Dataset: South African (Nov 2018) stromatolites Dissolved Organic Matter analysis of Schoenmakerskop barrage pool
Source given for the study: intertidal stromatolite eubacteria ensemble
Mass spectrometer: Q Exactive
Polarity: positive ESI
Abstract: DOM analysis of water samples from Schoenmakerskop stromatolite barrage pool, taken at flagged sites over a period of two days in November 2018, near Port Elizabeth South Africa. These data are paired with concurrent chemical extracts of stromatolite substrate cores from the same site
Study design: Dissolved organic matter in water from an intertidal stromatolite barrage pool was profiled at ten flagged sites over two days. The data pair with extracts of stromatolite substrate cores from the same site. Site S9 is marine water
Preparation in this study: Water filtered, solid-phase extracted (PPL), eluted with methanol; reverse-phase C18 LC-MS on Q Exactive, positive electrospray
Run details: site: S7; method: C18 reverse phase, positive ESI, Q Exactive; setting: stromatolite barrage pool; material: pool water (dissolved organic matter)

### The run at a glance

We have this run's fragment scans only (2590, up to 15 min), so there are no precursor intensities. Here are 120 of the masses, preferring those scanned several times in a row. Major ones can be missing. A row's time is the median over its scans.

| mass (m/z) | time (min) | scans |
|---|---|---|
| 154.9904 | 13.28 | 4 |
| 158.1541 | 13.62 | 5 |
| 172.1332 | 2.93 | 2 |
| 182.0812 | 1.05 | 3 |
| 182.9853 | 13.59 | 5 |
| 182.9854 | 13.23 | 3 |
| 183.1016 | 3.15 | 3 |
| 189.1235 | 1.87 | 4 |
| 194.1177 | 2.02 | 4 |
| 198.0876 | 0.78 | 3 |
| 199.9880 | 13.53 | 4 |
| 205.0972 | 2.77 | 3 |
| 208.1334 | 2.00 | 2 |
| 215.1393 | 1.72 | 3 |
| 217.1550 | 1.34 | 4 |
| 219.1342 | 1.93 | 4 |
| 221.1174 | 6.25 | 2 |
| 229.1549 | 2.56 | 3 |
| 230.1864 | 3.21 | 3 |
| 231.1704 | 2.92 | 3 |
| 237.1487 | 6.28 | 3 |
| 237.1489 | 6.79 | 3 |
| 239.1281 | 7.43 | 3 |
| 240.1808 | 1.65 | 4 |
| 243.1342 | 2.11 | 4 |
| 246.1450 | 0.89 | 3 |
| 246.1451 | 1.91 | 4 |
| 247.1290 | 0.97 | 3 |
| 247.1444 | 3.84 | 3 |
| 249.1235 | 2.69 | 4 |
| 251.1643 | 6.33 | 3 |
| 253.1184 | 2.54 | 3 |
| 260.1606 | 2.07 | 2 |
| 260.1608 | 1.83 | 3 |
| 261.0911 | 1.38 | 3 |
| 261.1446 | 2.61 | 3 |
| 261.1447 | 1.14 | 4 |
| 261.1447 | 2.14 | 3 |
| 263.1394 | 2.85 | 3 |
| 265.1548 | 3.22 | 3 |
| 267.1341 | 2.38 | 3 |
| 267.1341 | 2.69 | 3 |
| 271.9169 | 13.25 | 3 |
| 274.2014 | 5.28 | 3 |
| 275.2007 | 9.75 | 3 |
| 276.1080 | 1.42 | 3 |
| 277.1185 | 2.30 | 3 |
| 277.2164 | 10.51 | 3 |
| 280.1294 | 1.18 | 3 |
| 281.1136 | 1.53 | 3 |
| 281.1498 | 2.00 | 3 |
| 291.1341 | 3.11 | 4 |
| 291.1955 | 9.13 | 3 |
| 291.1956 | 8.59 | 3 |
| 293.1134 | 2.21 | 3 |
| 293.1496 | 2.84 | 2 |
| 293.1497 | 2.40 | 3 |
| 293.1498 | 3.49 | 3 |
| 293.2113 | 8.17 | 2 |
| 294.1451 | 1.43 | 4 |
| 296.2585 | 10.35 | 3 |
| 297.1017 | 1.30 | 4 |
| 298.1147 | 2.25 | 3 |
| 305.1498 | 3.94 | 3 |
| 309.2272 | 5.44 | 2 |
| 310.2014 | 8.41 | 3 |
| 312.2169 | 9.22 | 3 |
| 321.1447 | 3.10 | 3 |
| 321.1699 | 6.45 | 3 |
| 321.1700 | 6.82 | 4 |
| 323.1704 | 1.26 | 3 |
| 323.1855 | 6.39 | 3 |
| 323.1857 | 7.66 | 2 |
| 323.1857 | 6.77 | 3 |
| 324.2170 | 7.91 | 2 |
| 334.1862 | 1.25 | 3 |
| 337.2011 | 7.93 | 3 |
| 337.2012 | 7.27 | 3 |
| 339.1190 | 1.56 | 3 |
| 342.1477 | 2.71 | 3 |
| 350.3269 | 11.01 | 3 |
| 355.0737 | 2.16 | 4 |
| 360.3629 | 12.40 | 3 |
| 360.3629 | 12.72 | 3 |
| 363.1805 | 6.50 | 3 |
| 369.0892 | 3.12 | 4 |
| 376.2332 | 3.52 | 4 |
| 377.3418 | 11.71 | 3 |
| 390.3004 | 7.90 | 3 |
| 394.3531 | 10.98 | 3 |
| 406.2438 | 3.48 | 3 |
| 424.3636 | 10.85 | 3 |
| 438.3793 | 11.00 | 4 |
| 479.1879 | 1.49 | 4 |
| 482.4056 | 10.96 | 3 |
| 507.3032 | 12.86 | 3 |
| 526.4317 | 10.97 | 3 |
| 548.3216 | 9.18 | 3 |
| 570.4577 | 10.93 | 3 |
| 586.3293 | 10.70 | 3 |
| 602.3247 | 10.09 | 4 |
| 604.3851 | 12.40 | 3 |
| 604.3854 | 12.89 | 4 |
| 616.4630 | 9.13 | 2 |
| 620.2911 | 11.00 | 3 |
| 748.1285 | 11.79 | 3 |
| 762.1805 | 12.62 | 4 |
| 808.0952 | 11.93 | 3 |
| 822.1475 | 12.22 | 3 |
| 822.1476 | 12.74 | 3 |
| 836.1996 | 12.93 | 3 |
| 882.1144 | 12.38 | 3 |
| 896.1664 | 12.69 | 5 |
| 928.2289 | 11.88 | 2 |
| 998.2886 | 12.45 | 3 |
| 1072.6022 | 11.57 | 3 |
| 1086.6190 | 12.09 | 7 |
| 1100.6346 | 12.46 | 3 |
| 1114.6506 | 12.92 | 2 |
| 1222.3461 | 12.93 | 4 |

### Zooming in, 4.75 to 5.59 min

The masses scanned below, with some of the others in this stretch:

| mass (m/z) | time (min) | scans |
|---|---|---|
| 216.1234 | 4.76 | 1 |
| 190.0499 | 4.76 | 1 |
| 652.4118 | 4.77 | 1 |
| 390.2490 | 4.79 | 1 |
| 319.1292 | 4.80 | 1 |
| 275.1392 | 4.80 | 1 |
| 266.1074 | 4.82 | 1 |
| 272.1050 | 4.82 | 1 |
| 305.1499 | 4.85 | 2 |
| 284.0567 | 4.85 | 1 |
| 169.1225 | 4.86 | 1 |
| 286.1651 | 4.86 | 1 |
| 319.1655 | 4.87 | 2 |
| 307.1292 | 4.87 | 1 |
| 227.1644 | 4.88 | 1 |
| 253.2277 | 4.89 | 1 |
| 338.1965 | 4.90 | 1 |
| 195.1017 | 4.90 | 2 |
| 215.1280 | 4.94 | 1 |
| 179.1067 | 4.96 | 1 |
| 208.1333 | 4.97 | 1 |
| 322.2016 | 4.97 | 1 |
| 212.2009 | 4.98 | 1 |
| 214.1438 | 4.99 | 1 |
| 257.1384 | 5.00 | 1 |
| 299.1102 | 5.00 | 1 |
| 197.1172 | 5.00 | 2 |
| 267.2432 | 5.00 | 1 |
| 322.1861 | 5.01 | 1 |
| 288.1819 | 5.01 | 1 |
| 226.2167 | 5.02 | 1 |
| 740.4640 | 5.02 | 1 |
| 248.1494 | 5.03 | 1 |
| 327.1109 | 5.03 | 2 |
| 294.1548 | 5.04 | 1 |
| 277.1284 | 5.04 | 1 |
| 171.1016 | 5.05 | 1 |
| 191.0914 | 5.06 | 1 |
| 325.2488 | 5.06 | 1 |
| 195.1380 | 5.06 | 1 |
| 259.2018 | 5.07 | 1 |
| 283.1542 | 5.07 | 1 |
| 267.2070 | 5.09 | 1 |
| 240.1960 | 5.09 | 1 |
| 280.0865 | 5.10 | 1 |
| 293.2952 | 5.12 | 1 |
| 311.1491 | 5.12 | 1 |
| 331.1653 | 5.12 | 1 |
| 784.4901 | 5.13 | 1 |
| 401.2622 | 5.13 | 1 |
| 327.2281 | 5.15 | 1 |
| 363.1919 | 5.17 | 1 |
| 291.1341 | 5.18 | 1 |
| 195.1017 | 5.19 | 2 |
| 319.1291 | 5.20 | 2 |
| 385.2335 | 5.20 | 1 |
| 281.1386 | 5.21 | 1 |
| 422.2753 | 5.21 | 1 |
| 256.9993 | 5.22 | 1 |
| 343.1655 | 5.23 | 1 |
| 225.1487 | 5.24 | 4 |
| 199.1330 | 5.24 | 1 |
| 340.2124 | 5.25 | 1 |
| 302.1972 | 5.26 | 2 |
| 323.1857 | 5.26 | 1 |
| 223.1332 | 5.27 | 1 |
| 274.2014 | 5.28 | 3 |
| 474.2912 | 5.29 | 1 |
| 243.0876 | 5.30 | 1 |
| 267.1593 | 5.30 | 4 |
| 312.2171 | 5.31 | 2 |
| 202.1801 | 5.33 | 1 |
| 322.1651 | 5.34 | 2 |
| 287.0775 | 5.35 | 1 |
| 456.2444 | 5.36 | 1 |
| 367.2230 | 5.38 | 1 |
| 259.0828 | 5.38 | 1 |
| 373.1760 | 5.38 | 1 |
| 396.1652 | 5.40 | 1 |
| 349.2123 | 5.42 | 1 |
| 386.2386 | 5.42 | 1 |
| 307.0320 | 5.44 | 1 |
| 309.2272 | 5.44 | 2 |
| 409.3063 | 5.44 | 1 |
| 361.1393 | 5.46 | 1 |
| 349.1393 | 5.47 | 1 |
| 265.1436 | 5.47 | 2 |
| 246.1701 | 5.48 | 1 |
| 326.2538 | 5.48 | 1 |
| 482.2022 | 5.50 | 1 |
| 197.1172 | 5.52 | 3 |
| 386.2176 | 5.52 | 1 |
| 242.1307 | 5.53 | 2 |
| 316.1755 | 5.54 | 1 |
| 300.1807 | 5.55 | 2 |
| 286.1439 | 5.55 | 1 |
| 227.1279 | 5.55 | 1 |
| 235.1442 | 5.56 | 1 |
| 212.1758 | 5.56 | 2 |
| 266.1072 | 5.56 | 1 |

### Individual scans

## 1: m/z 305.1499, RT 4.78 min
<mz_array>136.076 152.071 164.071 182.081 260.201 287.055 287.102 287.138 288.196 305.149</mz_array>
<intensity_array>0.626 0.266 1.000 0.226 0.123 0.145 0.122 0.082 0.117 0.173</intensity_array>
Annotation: Ion formula C16H21N2O4+; adduct and structure open.
Assigned peaks: 305.149: C16H21N2O4+ (precursor) | 182.081: C9H12NO3+ (loss of C7H9NO) | 164.071: C9H10NO2+ (loss of C7H11NO2) | 152.071: C8H10NO2+ (loss of C8H11NO2) | 136.076: C8H10NO+ (loss of C8H11NO3)

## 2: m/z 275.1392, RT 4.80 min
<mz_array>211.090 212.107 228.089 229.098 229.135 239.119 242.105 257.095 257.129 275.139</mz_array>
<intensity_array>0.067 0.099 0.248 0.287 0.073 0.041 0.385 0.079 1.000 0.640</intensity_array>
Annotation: C15H19N2O3+; most likely C15H18N2O3 as [M+H]+. No structure assigned.
Assigned peaks: 275.139: C15H19N2O3+ (precursor) | 257.129: C15H17N2O2+ (loss of H2O) | 242.105: C14H14N2O2+• | 229.098: C13H13N2O2+ (loss of C2H6O) | 228.089: C13H12N2O2+• | 212.107: C14H14NO+ (loss of CH5NO2)

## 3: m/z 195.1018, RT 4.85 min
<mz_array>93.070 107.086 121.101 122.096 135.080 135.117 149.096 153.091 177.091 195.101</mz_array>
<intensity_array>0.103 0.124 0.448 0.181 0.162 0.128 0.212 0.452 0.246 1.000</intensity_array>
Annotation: Ion formula C11H15O3+; adduct and structure open.
Assigned peaks: 195.101: C11H15O3+ (precursor) | 177.091: C11H13O2+ (loss of H2O) | 153.091: C9H13O2+ (loss of C2H2O) | 149.096: C10H13O+ (loss of CH2O2) | 135.080: C9H11O+ (loss of C2H4O2) | 107.086: C8H11+ (loss of C3H4O3) | 93.070: C7H9+ (loss of C4H6O3)

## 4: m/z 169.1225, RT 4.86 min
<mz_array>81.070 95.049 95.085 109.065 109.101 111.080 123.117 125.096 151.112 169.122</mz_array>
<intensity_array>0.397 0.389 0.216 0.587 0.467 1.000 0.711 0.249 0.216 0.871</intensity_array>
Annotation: Ion formula C10H17O2+; adduct and structure open.
Assigned peaks: 169.122: C10H17O2+ (precursor) | 151.112: C10H15O+ (loss of H2O) | 125.096: C8H13O+ (loss of C2H4O) | 123.117: C9H15+ (loss of CH2O2) | 111.080: C7H11O+ (loss of C3H6O) | 109.101: C8H13+ (loss of C2H4O2) | 109.065: C7H9O+ (loss of C3H8O) | 95.085: C7H11+ (loss of C3H6O2) | 95.049: C6H7O+ (loss of C4H10O) | 81.070: C6H9+ (loss of C4H8O2)

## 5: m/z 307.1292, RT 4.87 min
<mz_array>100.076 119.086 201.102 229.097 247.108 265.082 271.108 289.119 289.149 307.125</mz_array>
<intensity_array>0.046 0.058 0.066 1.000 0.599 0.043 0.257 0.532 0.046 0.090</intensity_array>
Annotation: C15H19N2O5+; most likely C15H18N2O5 as [M+H]+. No structure assigned.
Assigned peaks: 289.119: C15H17N2O4+ (loss of H2O) | 271.108: C15H15N2O3+ (loss of 2 H2O) | 265.082: C12H13N2O5+ (loss of C3H6) | 247.108: C13H15N2O3+ (loss of C2H4O2) | 229.097: C13H13N2O2+ (loss of C2H6O3) | 201.102: C12H13N2O+ (loss of C3H6O4) | 119.086: C9H11+ (loss of C6H8N2O5) | 100.076: C5H10NO+

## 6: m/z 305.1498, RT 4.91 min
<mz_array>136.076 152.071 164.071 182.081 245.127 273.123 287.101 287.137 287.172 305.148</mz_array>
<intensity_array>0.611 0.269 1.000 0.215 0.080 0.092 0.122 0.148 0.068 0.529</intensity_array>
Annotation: Ion formula C16H21N2O4+; adduct and structure open. Likely class: Pyridines and derivatives.
Assigned peaks: 305.148: C16H21N2O4+ (precursor) | 273.123: C15H17N2O3+ (loss of CH4O) | 182.081: C9H12NO3+ (loss of C7H9NO) | 164.071: C9H10NO2+ (loss of C7H11NO2) | 152.071: C8H10NO2+ (loss of C8H11NO2) | 136.076: C8H10NO+ (loss of C8H11NO3)

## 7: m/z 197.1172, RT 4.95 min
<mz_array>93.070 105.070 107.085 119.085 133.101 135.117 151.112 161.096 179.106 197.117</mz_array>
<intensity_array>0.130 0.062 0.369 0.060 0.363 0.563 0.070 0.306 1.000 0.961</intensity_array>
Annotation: Neutral formula C11H16O3 ([M+H]+); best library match Loliolide, SMILES CC1(C)CC(O)CC2(C)OC(=O)C=C12. Compound class: Organoheterocyclic compounds > Benzofurans.
Assigned peaks: 197.117: C11H17O3+ (precursor) | 179.106: C11H15O2+ (loss of H2O) | 161.096: C11H13O+ (loss of 2 H2O) | 151.112: C10H15O+ (loss of CH2O2) | 135.117: C10H15+ (loss of CH2O3) | 119.085: C9H11+ (loss of C2H6O3) | 107.085: C8H11+ (loss of C3H6O3) | 105.070: C8H9+ (loss of C3H8O3) | 93.070: C7H9+ (loss of C4H8O3)

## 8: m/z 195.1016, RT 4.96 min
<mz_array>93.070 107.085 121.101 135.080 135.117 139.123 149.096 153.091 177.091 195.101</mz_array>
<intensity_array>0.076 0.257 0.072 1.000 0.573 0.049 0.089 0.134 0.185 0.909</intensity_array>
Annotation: Ion formula C11H15O3+; adduct and structure open.
Assigned peaks: 195.101: C11H15O3+ (precursor) | 177.091: C11H13O2+ (loss of H2O) | 153.091: C9H13O2+ (loss of C2H2O) | 149.096: C10H13O+ (loss of CH2O2) | 135.080: C9H11O+ (loss of C2H4O2) | 107.085: C8H11+ (loss of C3H4O3) | 93.070: C7H9+ (loss of C4H6O3)

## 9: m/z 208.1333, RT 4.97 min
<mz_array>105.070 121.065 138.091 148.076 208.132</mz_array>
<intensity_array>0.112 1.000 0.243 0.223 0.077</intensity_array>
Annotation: Ion formula C12H18NO2+; adduct and structure open. Likely class: Phenols.
Assigned peaks: 208.132: C12H18NO2+ (precursor) | 148.076: C9H10NO+ (loss of C3H8O) | 138.091: C8H12NO+ (loss of C4H6O) | 121.065: C8H9O+ (loss of C4H9NO) | 105.070: C8H9+ (loss of C4H9NO2)

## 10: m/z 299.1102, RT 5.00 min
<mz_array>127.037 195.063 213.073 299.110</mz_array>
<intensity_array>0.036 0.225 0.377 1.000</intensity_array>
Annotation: Likely 3R-[3R-(3R-Hydroxybutyryloxy)-butyryloxy)buteric acid, CC(O)CC(=O)OC(C)CC(=O)OC(C)CC(=O)O (C12H20O7, [M+Na]+).
Assigned peaks: 299.110: C12H20NaO7+ (precursor) | 213.073: C8H14NaO5+ (loss of C4H6O2) | 195.063: C8H12NaO4+ (loss of C4H8O3) | 127.037: C4H8NaO3+ (loss of C8H12O4)
Chance of each structure for C12H20O7 [M+Na]+: 3R-[3R-(3R-Hydroxybutyryloxy)-butyryloxy)buteric acid, CC(O)CC(=O)OC(C)CC(=O)OC(C)CC(=O)O, p=0.71 | other, p=0.29

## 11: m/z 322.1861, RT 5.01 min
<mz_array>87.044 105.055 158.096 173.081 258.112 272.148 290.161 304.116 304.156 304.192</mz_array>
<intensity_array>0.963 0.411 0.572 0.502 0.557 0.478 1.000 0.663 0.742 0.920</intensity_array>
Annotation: Small ions: 173.081 C8H13O4+, 105.055 C4H9O3+, 87.044 C4H7O2+. No confident formula. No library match.

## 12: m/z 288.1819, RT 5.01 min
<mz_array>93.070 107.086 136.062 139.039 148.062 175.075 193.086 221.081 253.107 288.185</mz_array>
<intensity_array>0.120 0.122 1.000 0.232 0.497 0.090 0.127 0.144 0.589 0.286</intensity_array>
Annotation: Small ions: 148.062 C6H6N5+, 136.062 C5H6N5+, 107.086 C8H11+, 93.070 C7H9+. Possible markers: 136.062 (protonated adenine). No confident formula. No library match.

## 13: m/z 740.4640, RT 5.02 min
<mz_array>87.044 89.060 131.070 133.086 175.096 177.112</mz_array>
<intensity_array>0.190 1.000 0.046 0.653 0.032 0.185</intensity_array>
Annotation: Likely HO-PEG16-OH, OCCOCCOCCOCCOCCOCCOCCOCCOCCOCCOCCOCCOCCOCCOCCOCCO (C32H66O17, [M+NH4]+). Likely class: Organooxygen compounds.
Assigned peaks: 177.112: C8H17O4+ (*CCOCCOCCOCCO) | 131.070: C6H11O3+ | 89.060: C4H9O2+ (*CCOCCO) | 87.044: C4H7O2+
Chance of each structure for C32H66O17 [M+NH4]+: HO-PEG16-OH, OCCOCCOCCOCCOCCOCCOCCOCCOCCOCCOCCOCCOCCOCCOCCOCCO, p=0.83 | other, p=0.17

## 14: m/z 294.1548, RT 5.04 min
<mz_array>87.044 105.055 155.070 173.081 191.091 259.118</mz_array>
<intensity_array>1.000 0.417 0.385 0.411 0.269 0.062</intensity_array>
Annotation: Appears at about the same time as scan 10, and together they fit one molecule, C12H20O7, as [M+Na]+ there and [M+NH4]+ here. [M+NH4]+ of C12H20O7; best candidate, uncertain: 3R-[3R-(3R-Hydroxybutyryloxy)-butyryloxy)buteric acid, CC(O)CC(=O)OC(C)CC(=O)OC(C)CC(=O)O. Likely class: Carboxylic acids and derivatives.
Assigned peaks: 259.118: C12H19O6+ (loss of H2O + NH3) | 191.091: C8H15O5+ (loss of C4H9NO2) | 173.081: C8H13O4+ (loss of C4H11NO3) | 155.070: C8H11O3+ | 105.055: C4H9O3+ (loss of C8H15NO4) | 87.044: C4H7O2+
Chance of each structure for C12H20O7 [M+NH4]+: 3R-[3R-(3R-Hydroxybutyryloxy)-butyryloxy)buteric acid, CC(O)CC(=O)OC(C)CC(=O)OC(C)CC(=O)O, p=0.70 | other, p=0.30

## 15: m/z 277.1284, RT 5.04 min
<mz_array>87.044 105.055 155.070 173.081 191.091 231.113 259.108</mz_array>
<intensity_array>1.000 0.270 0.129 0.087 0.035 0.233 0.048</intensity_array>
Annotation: Comes out with scan 10, and the two masses fit one molecule, C12H20O7, as [M+Na]+ there and [M+H]+ here. [M+H]+ of C12H20O7; best candidate, uncertain: 3R-[3R-(3R-Hydroxybutyryloxy)-butyryloxy)buteric acid, CC(O)CC(=O)OC(C)CC(=O)OC(C)CC(=O)O.
Assigned peaks: 173.081: C8H13O4+ (loss of C4H8O3) | 155.070: C8H11O3+ (loss of C4H10O4) | 105.055: C4H9O3+ (loss of C8H12O4) | 87.044: C4H7O2+ (loss of C8H14O5)
Chance of each structure for C12H20O7 [M+H]+: 3R-[3R-(3R-Hydroxybutyryloxy)-butyryloxy)buteric acid, CC(O)CC(=O)OC(C)CC(=O)OC(C)CC(=O)O, p=0.53 | other, p=0.47

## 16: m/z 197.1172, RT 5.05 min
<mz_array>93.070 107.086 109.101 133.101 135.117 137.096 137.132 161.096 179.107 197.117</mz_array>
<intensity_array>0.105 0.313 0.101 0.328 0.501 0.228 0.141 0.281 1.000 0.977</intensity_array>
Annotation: [M+H]+ of Loliolide (C11H16O3); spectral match. CC1(C)CC(O)CC2(C)OC(=O)C=C12. Compound class: Organoheterocyclic compounds / Benzofurans.
Assigned peaks: 197.117: C11H17O3+ (precursor) | 179.107: C11H15O2+ (loss of H2O) | 161.096: C11H13O+ (loss of 2 H2O) | 137.096: C9H13O+ (loss of C2H4O2) | 135.117: C10H15+ (loss of CH2O3) | 109.101: C8H13+ (loss of C3H4O3) | 107.086: C8H11+ (loss of C3H6O3) | 93.070: C7H9+ (loss of C4H8O3)

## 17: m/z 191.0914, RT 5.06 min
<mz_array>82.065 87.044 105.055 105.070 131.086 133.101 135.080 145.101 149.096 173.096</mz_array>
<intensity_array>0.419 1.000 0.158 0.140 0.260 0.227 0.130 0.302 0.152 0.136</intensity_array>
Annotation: C8H15O5+; most likely C8H14O5 as [M+H]+. No structure assigned.

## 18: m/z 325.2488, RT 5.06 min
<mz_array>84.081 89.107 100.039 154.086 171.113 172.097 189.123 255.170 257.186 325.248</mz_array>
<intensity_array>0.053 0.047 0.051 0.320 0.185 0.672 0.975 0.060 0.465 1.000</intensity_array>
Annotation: C18H33N2O3+; most likely C18H32N2O3 as [M+H]+. No structure assigned.
Assigned peaks: 325.248: C18H33N2O3+ (precursor) | 257.186: C13H25N2O3+ (loss of C5H8) | 255.170: C13H23N2O3+ (loss of C5H10) | 189.123: C8H17N2O3+ (loss of C10H16) | 172.097: C8H14NO3+ (loss of C10H19N) | 171.113: C8H15N2O2+ (loss of C10H18O) | 154.086: C8H12NO2+ (loss of C10H21NO) | 100.039: C4H6NO2+ | 89.107: C4H13N2+ | 84.081: C5H10N+

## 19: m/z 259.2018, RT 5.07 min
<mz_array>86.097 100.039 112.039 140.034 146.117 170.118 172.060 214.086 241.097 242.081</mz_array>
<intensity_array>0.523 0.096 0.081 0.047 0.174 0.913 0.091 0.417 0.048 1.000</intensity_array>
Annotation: C13H27N2O3+; most likely C13H26N2O3 as [M+H]+. No structure assigned. Likely class: Carboxylic acids and derivatives.
Assigned peaks: 170.118: C9H16NO2+ (loss of C4H11NO) | 146.117: C7H16NO2+ (loss of C6H11NO) | 112.039: C5H6NO2+ | 100.039: C4H6NO2+ (loss of C9H21NO) | 86.097: C5H12N+ (loss of C8H15NO3)

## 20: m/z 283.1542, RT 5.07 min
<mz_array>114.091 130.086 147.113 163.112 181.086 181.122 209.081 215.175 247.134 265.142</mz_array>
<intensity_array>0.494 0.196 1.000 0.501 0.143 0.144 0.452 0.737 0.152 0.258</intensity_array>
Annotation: Losses from the precursor: H2O to 265.142. Small ions: 163.112 C11H15O+, 147.113 C6H15N2O2+, 130.086 C6H12NO2+, 114.091 C6H12NO+. No confident formula. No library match.

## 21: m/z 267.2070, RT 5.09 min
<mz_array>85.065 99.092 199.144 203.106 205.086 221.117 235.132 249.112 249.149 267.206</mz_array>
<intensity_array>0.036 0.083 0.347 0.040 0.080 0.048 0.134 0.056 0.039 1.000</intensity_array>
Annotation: Ion formula probably C15H27N2O2+. This spectrum alone may not be enough to confirm it.
Assigned peaks: 267.206: C15H27N2O2+ (precursor) | 199.144: C10H19N2O2+ (loss of C5H8) | 99.092: C5H11N2+ (loss of C10H16O2) | 85.065: C5H9O+ (loss of C10H18N2O)

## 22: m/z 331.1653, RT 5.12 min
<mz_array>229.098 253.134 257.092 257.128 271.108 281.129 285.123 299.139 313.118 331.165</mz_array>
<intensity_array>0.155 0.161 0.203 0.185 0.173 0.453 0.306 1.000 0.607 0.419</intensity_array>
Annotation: C18H23N2O4+; most likely C18H22N2O4 as [M+H]+. No structure assigned.
Assigned peaks: 331.165: C18H23N2O4+ (precursor) | 299.139: C17H19N2O3+ (loss of CH4O) | 285.123: C16H17N2O3+ (loss of C2H6O) | 281.129: C17H17N2O2+ | 271.108: C15H15N2O3+ (loss of C3H8O) | 257.128: C15H17N2O2+ (loss of C3H6O2) | 257.092: C14H13N2O3+ (loss of C4H10O) | 253.134: C16H17N2O+ (loss of C2H6O3) | 229.098: C13H13N2O2+ (loss of C5H10O2)

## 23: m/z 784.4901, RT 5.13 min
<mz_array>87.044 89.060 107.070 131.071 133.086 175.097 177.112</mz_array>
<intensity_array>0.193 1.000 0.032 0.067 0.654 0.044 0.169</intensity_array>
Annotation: Likely HO-PEG17-OH, OCCOCCOCCOCCOCCOCCOCCOCCOCCOCCOCCOCCOCCOCCOCCOCCOCCO (C34H70O18, [M+NH4]+). Likely class: Organooxygen compounds.
Assigned peaks: 177.112: C8H17O4+ (*CCOCCOCCOCCO) | 175.097: C8H15O4+ | 131.071: C6H11O3+ | 89.060: C4H9O2+ (*CCOCCO) | 87.044: C4H7O2+
Chance of each structure for C34H70O18 [M+NH4]+: HO-PEG17-OH, OCCOCCOCCOCCOCCOCCOCCOCCOCCOCCOCCOCCOCCOCCOCCOCCOCCO, p=0.87 | other, p=0.13

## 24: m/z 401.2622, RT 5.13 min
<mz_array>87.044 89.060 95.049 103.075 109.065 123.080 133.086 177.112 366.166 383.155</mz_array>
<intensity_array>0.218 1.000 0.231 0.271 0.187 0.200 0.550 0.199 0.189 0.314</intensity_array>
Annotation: Small ions: 109.065 C7H9O+, 103.075 C5H11O2+, 95.049 C6H7O+, 89.060 C4H9O2+, 87.044 C4H7O2+. Possible markers: 89.060 (polyethylene glycol unit). No confident formula. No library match.

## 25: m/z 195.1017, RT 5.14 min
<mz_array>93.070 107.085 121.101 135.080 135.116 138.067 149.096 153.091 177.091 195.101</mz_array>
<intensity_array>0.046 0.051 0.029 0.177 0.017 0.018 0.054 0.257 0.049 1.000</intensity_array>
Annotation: Ion formula C11H15O3+; adduct and structure open.
Assigned peaks: 195.101: C11H15O3+ (precursor) | 177.091: C11H13O2+ (loss of H2O) | 153.091: C9H13O2+ (loss of C2H2O) | 149.096: C10H13O+ (loss of CH2O2) | 135.080: C9H11O+ (loss of C2H4O2) | 107.085: C8H11+ (loss of C3H4O3) | 93.070: C7H9+ (loss of C4H6O3)

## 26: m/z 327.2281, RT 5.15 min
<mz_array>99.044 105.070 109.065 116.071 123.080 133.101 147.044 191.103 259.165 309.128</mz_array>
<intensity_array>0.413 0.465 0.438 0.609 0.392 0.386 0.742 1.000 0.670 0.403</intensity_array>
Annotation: Ion formula probably C17H31N2O4+.
Assigned peaks: 259.165: C12H23N2O4+ (loss of C5H8) | 191.103: C7H15N2O4+ (loss of C10H16) | 147.044: C9H7O2+ | 116.071: C5H10NO2+ | 109.065: C7H9O+ | 105.070: C8H9+ | 99.044: C5H7O2+
Chance of each structure for C17H27NO4 [M+NH4]+: COC1C(OC(N)=O)CCC2(CO2)C1C(C)=CCC=C(C)C, p=0.10 | other, p=0.90

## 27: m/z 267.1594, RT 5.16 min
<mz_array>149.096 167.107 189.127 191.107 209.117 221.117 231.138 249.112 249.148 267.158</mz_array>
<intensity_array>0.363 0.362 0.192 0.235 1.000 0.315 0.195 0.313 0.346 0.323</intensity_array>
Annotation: Ion formula C15H23O4+; adduct and structure open.
Assigned peaks: 267.158: C15H23O4+ (precursor) | 249.148: C15H21O3+ (loss of H2O) | 231.138: C15H19O2+ (loss of 2 H2O) | 221.117: C13H17O3+ (loss of C2H6O) | 209.117: C12H17O3+ (loss of C3H6O) | 191.107: C12H15O2+ (loss of C3H8O2) | 189.127: C13H17O+ (loss of C2H6O3) | 167.107: C10H15O2+ (loss of C5H8O2) | 149.096: C10H13O+ (loss of C5H10O3)

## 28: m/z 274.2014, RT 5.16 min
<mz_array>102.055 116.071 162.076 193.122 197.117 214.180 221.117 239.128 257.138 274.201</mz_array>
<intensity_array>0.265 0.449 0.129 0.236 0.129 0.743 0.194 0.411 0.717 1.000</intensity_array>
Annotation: C14H28NO4+; most likely C14H27NO4 as [M+H]+. No structure assigned. Likely class: Carboxylic acids and derivatives.
Assigned peaks: 274.201: C14H28NO4+ (precursor) | 214.180: C12H24NO2+ (loss of C2H4O2) | 197.117: C11H17O3+ | 193.122: C12H17O2+ | 162.076: C6H12NO4+ (loss of C8H16) | 116.071: C5H10NO2+ (loss of C9H18O2) | 102.055: C4H8NO2+ (loss of C10H20O2)
Chance of each structure for C14H27NO4 [M+H]+: CCCCCC(CC)NC(C(=O)O)C(C)OC(C)=O, p=0.21 | 3-[2-carboxyethyl(octyl)amino]propanoic acid, CCCCCCCCN(CCC(=O)O)CCC(=O)O, p=0.08 | CCCCCC(CC)NC(CCCC(=O)O)C(=O)O, p=0.06 | 3-[2-carboxyethyl(2-ethylhexyl)amino]propanoic acid, CCCCC(CC)CN(CCC(=O)O)CCC(=O)O, p=0.04 | other, p=0.61

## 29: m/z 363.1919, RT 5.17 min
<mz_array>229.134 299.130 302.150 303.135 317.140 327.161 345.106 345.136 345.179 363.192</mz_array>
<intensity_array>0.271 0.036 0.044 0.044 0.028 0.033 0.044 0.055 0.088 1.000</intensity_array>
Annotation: No confident formula. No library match.

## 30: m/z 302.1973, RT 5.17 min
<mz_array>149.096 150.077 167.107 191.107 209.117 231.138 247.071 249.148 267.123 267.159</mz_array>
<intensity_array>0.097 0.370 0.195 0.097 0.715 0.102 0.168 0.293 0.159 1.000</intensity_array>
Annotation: C15H28NO5+; most likely C15H24O5 as [M+NH4]+. No structure assigned.
Assigned peaks: 267.159: C15H23O4+ (loss of H2O + NH3) | 249.148: C15H21O3+ (loss of 2 H2O + NH3) | 231.138: C15H19O2+ | 209.117: C12H17O3+ | 191.107: C12H15O2+ | 167.107: C10H15O2+ (loss of C5H13NO3) | 149.096: C10H13O+

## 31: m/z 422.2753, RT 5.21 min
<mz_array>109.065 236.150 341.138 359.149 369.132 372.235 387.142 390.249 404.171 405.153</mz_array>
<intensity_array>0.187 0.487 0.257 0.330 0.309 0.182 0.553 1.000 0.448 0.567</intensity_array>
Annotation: Losses from the precursor: CH4O to 390.249. Small ions: 109.065 C7H9O+. No confident formula. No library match.

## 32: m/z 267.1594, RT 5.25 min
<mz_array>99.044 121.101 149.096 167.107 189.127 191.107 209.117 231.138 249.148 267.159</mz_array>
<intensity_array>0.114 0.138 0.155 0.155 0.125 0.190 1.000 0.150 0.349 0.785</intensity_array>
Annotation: Ion formula C15H23O4+; adduct and structure open.
Assigned peaks: 267.159: C15H23O4+ (precursor) | 249.148: C15H21O3+ (loss of H2O) | 231.138: C15H19O2+ (loss of 2 H2O) | 209.117: C12H17O3+ (loss of C3H6O) | 191.107: C12H15O2+ (loss of C3H8O2) | 189.127: C13H17O+ (loss of C2H6O3) | 167.107: C10H15O2+ (loss of C5H8O2) | 149.096: C10H13O+ (loss of C5H10O3) | 99.044: C5H7O2+ (loss of C10H16O2)

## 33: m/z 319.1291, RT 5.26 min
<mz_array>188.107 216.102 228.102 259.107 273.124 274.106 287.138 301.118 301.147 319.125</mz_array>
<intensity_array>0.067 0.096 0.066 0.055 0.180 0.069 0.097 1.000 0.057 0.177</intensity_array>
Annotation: Ion formula C16H19N2O5+; adduct and structure open.
Assigned peaks: 319.125: C16H19N2O5+ (precursor) | 301.118: C16H17N2O4+ (loss of H2O) | 273.124: C15H17N2O3+ (loss of CH2O2) | 228.102: C14H14NO2+ (loss of C2H5NO3) | 216.102: C13H14NO2+ (loss of C3H5NO3) | 188.107: C12H14NO+ (loss of C4H5NO4)
Chance of each structure for C16H18N2O5 [M+H]+: C=CC1=C(C)C(O)(C=C2NC(=O)C(CCC(=O)O)=C2C)NC1=O, p=0.07 | C=CC1=C(C)C(=O)NC1(O)C=C1NC(=O)C(CCC(=O)O)=C1C, p=0.06 | other, p=0.87

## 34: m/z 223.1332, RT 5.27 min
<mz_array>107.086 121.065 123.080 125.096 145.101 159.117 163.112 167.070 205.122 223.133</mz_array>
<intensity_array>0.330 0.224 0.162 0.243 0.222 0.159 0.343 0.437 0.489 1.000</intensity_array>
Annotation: Level 3: related to the [M+H-H2O]+ ion of 2-(6-hydroxy-6-methyloctyl)-2H-furan-5-one, CCC(C)(O)CCCCCC1C=CC(=O)O1, with +O -H2 (+13.9793 Da). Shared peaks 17, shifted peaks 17. Ion formula C13H19O3+. The link is tentative.
Assigned peaks: 223.133: C13H19O3+ (precursor) | 205.122: C13H17O2+ (loss of H2O) | 167.070: C9H11O3+ (loss of C4H8) | 163.112: C11H15O+ (loss of C2H4O2) | 145.101: C11H13+ (loss of C2H6O3) | 125.096: C8H13O+ (loss of C5H6O2) | 121.065: C8H9O+ (loss of C5H10O2) | 107.086: C8H11+ (loss of C5H8O3)

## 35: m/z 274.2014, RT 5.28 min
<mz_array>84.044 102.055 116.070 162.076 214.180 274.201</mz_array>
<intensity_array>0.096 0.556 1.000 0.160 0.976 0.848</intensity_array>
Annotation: Ion formula C14H28NO4+; adduct and structure open. Likely class: Carboxylic acids and derivatives.
Assigned peaks: 274.201: C14H28NO4+ (precursor) | 214.180: C12H24NO2+ (loss of C2H4O2) | 162.076: C6H12NO4+ (loss of C8H16) | 116.070: C5H10NO2+ (loss of C9H18O2) | 102.055: C4H8NO2+ (loss of C10H20O2) | 84.044: C4H6NO+ (loss of C10H22O3)

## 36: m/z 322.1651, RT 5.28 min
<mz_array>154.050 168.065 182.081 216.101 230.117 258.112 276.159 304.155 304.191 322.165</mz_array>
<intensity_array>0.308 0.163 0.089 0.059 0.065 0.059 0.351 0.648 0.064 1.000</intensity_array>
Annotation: C17H24NO5+; most likely C17H23NO5 as [M+H]+. No structure assigned.
Assigned peaks: 322.165: C17H24NO5+ (precursor) | 304.155: C17H22NO4+ (loss of H2O) | 276.159: C16H22NO3+ (loss of CH2O2) | 258.112: C15H16NO3+ | 230.117: C14H16NO2+ (loss of C3H8O3) | 216.101: C13H14NO2+ (loss of C4H10O3) | 182.081: C9H12NO3+ (loss of C8H12O2) | 168.065: C8H10NO3+ (loss of C9H14O2) | 154.050: C7H8NO3+ (loss of C10H16O2)

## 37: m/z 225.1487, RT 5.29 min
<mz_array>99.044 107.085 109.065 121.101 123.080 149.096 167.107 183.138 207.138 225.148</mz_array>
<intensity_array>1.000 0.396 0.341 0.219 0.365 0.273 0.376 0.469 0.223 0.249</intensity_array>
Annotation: C13H21O3+; most likely C13H20O3 as [M+H]+. No structure assigned.
Assigned peaks: 225.148: C13H21O3+ (precursor) | 207.138: C13H19O2+ (loss of H2O) | 183.138: C11H19O2+ (loss of C2H2O) | 167.107: C10H15O2+ (loss of C3H6O) | 149.096: C10H13O+ (loss of C3H8O2) | 109.065: C7H9O+ (loss of C6H12O2) | 107.085: C8H11+ (loss of C5H10O3) | 99.044: C5H7O2+ (loss of C8H14O)

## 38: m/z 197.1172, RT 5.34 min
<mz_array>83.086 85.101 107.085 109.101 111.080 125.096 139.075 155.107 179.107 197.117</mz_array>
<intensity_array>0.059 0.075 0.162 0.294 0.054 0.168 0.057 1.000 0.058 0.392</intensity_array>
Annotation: Ion formula C11H17O3+; adduct and structure open.
Assigned peaks: 197.117: C11H17O3+ (precursor) | 179.107: C11H15O2+ (loss of H2O) | 155.107: C9H15O2+ (loss of C2H2O) | 139.075: C8H11O2+ (loss of C3H6O) | 125.096: C8H13O+ (loss of C3H4O2) | 111.080: C7H11O+ (loss of C4H6O2) | 109.101: C8H13+ (loss of C3H4O3) | 107.085: C8H11+ (loss of C3H6O3) | 85.101: C6H13+ (loss of C5H4O3) | 83.086: C6H11+ (loss of C5H6O3)

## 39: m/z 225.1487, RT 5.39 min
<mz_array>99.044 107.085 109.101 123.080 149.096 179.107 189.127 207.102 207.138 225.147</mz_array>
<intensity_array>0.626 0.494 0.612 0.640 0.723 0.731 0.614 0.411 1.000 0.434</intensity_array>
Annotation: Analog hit: 7-methylidene-10-oxo-4-propan-2-ylundec-5-enoic acid | C=C(C=CC(CCC(=O)O)C(C)C)CCC(C)=O | [M+H]+ | delta -28.0313 | -C2H4. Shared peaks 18, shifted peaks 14. Likely C13H20O3, observed as [M+H]+. The scaffold is a hypothesis.
Assigned peaks: 225.147: C13H21O3+ (precursor) | 207.138: C13H19O2+ (loss of H2O) | 189.127: C13H17O+ (loss of 2 H2O) | 179.107: C11H15O2+ (loss of C2H6O) | 149.096: C10H13O+ (loss of C3H8O2) | 109.101: C8H13+ (loss of C5H8O3) | 107.085: C8H11+ (loss of C5H10O3) | 99.044: C5H7O2+ (loss of C8H14O)

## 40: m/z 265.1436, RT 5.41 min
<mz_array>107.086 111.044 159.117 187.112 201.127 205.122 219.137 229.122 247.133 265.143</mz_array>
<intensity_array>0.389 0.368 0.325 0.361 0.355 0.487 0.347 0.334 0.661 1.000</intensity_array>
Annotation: Ion formula C15H21O4+; adduct and structure open.
Assigned peaks: 265.143: C15H21O4+ (precursor) | 247.133: C15H19O3+ (loss of H2O) | 229.122: C15H17O2+ (loss of 2 H2O) | 219.137: C14H19O2+ (loss of CH2O2) | 205.122: C13H17O2+ (loss of C2H4O2) | 201.127: C14H17O+ (loss of CH2O2 + H2O) | 187.112: C13H15O+ (loss of C2H6O3) | 159.117: C12H15+ (loss of C3H6O4) | 111.044: C6H7O2+ (loss of C9H14O2) | 107.086: C8H11+ (loss of C7H10O4)

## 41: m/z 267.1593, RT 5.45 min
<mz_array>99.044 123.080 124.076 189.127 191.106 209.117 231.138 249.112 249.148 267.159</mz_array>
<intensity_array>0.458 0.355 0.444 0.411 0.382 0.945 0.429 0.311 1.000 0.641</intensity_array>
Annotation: Ion formula C15H23O4+; adduct and structure open.
Assigned peaks: 267.159: C15H23O4+ (precursor) | 249.148: C15H21O3+ (loss of H2O) | 231.138: C15H19O2+ (loss of 2 H2O) | 209.117: C12H17O3+ (loss of C3H6O) | 191.106: C12H15O2+ (loss of C3H8O2) | 189.127: C13H17O+ (loss of C2H6O3) | 99.044: C5H7O2+ (loss of C10H16O2)

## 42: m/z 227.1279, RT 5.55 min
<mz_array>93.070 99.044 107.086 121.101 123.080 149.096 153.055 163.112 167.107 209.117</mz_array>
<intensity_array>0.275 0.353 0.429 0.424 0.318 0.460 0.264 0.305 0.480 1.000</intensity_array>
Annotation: Losses from the precursor: H2O to 209.117, C2H4O2 to 167.107, CH2O2 + H2O to 163.112. Small ions: 163.112 C11H15O+, 153.055 C8H9O3+, 149.096 C10H13O+, 107.086 C8H11+, 99.044 C5H7O2+, 93.070 C7H9+. No confident formula. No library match.

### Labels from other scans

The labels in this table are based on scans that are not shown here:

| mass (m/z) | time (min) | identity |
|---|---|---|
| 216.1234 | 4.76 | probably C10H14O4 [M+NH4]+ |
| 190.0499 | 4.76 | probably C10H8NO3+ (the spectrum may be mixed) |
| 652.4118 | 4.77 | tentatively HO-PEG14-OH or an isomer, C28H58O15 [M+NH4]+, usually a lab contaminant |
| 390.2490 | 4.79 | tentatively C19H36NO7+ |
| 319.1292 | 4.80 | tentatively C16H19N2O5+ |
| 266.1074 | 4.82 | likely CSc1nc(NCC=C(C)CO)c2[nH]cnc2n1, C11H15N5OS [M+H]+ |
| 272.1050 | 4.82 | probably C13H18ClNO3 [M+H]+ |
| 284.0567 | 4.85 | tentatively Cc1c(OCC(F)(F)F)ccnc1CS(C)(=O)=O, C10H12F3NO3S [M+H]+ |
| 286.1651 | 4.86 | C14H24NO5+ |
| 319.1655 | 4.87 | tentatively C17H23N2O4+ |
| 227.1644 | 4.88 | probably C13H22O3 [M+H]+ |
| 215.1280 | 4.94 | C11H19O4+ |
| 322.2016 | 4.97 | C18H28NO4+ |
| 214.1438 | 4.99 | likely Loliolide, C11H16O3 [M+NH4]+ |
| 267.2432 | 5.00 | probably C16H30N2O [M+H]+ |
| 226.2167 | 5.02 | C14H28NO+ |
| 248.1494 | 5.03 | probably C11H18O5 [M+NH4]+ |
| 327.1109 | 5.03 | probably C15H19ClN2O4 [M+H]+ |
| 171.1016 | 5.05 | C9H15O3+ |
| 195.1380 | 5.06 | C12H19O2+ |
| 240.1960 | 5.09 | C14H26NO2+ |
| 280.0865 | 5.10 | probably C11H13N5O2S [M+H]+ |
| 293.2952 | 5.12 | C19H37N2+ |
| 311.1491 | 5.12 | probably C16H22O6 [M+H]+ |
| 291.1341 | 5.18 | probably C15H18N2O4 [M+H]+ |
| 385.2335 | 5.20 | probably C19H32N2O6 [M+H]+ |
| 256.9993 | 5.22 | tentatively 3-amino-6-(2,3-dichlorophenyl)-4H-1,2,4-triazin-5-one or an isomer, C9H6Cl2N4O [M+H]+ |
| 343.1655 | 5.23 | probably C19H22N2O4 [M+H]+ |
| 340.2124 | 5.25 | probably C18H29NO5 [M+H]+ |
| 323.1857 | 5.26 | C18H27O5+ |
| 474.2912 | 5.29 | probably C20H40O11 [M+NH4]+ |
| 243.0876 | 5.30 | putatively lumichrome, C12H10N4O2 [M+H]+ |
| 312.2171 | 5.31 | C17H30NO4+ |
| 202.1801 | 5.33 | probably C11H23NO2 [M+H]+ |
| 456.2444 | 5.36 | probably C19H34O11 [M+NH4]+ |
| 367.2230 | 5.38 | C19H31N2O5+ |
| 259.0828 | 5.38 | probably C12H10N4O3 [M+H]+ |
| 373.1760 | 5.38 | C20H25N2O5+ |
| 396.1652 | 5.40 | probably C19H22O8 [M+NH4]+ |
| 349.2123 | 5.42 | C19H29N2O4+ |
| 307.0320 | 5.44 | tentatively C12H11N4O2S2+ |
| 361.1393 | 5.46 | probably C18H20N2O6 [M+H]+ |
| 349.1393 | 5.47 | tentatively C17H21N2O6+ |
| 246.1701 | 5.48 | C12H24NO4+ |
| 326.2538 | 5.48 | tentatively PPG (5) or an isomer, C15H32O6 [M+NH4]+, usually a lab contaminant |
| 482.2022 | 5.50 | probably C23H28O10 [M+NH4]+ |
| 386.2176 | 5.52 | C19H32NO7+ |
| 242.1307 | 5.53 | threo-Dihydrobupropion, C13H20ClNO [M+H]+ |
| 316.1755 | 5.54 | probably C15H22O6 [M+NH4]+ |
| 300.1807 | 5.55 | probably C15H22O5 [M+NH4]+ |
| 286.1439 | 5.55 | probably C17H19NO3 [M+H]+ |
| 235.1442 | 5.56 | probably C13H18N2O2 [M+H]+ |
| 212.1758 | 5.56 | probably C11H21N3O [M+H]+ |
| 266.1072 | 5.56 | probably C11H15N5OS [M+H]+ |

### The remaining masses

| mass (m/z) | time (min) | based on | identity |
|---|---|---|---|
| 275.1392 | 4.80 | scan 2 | probably C15H18N2O3 [M+H]+ |
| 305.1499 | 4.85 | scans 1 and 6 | C16H21N2O4+ |
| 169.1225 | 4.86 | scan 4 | C10H17O2+ |
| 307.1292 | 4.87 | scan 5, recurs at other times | probably C15H18N2O5 [M+H]+ (perhaps background, or a peak's tail) |
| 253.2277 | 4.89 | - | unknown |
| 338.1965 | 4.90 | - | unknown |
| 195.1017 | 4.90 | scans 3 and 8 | C11H15O3+ |
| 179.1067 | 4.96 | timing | probably [M+H-H2O]+ of the molecule that gives 214.1438 (likely Loliolide) |
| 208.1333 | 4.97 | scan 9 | C12H18NO2+ |
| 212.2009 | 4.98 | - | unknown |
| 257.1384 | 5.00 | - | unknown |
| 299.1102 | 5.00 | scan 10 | likely 3R-[3R-(3R-Hydroxybutyryloxy)-butyryloxy)buteric acid, C12H20O7 [M+Na]+ |
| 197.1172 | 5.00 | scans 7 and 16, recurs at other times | putatively Loliolide, C11H16O3 [M+H]+ (perhaps background, or a peak's tail) |
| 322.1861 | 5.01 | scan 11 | unknown |
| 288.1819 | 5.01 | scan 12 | unknown |
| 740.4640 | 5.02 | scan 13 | likely HO-PEG16-OH, C32H66O17 [M+NH4]+, usually a lab contaminant |
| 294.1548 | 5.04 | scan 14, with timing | probably [M+NH4]+ of the molecule that gives 299.1102 (C12H20O7) |
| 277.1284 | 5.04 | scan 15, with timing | probably [M+H]+ of the molecule that gives 299.1102 (C12H20O7) |
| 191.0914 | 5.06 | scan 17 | probably C8H14O5 [M+H]+ |
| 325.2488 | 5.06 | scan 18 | probably C18H32N2O3 [M+H]+ |
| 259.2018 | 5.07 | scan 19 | probably C13H26N2O3 [M+H]+ |
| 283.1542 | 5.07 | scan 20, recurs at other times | unknown (perhaps background, or a peak's tail) |
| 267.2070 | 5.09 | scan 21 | tentatively C15H27N2O2+ |
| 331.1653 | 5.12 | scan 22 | probably C18H22N2O4 [M+H]+ |
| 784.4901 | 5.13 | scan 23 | likely HO-PEG17-OH, C34H70O18 [M+NH4]+, usually a lab contaminant |
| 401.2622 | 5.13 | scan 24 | unknown |
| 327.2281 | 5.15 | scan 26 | tentatively C17H31N2O4+ |
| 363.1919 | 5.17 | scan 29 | unknown |
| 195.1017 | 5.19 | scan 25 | C11H15O3+ |
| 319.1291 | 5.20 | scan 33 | C16H19N2O5+ |
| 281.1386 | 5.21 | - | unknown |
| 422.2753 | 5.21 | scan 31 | unknown |
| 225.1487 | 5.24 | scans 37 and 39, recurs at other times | probably C13H20O3 [M+H]+ (perhaps background, or a peak's tail) |
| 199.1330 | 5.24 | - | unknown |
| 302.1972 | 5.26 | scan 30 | probably C15H24O5 [M+NH4]+ |
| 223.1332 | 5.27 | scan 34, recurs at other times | C13H19O3+ (perhaps background, or a peak's tail) |
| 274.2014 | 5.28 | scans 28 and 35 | probably C14H27NO4 [M+H]+ |
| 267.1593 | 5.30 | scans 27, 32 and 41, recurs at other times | C15H23O4+ (perhaps background, or a peak's tail) |
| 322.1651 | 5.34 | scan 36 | probably C17H23NO5 [M+H]+ |
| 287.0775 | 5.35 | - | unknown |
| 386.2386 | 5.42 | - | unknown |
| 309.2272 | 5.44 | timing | probably [M+H]+ of the molecule that gives 326.2538 (tentatively PPG (5) or an isomer), usually a lab contaminant |
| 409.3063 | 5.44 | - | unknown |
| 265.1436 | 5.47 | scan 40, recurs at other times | C15H21O4+ (perhaps background, or a peak's tail) |
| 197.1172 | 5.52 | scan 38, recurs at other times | C11H17O3+ (perhaps background, or a peak's tail) |
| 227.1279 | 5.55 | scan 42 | unknown |

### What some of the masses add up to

- At 4.99 min, 2 masses probably come from one molecule, likely Loliolide (C11H16O3): 214.1438 [M+NH4]+ and 179.1067 [M+H-H2O]+.
- At 5.00 min, 3 masses probably come from one molecule, likely 3R-[3R-(3R-Hydroxybutyryloxy)-butyryloxy)buteric acid (C12H20O7): 299.1102 [M+Na]+, 277.1284 [M+H]+ and 294.1548 [M+NH4]+.
- At 5.48 min, 2 masses probably come from one molecule, tentatively PPG (5) or an isomer (C15H32O6), usually a lab contaminant: 326.2538 [M+NH4]+ and 309.2272 [M+H]+.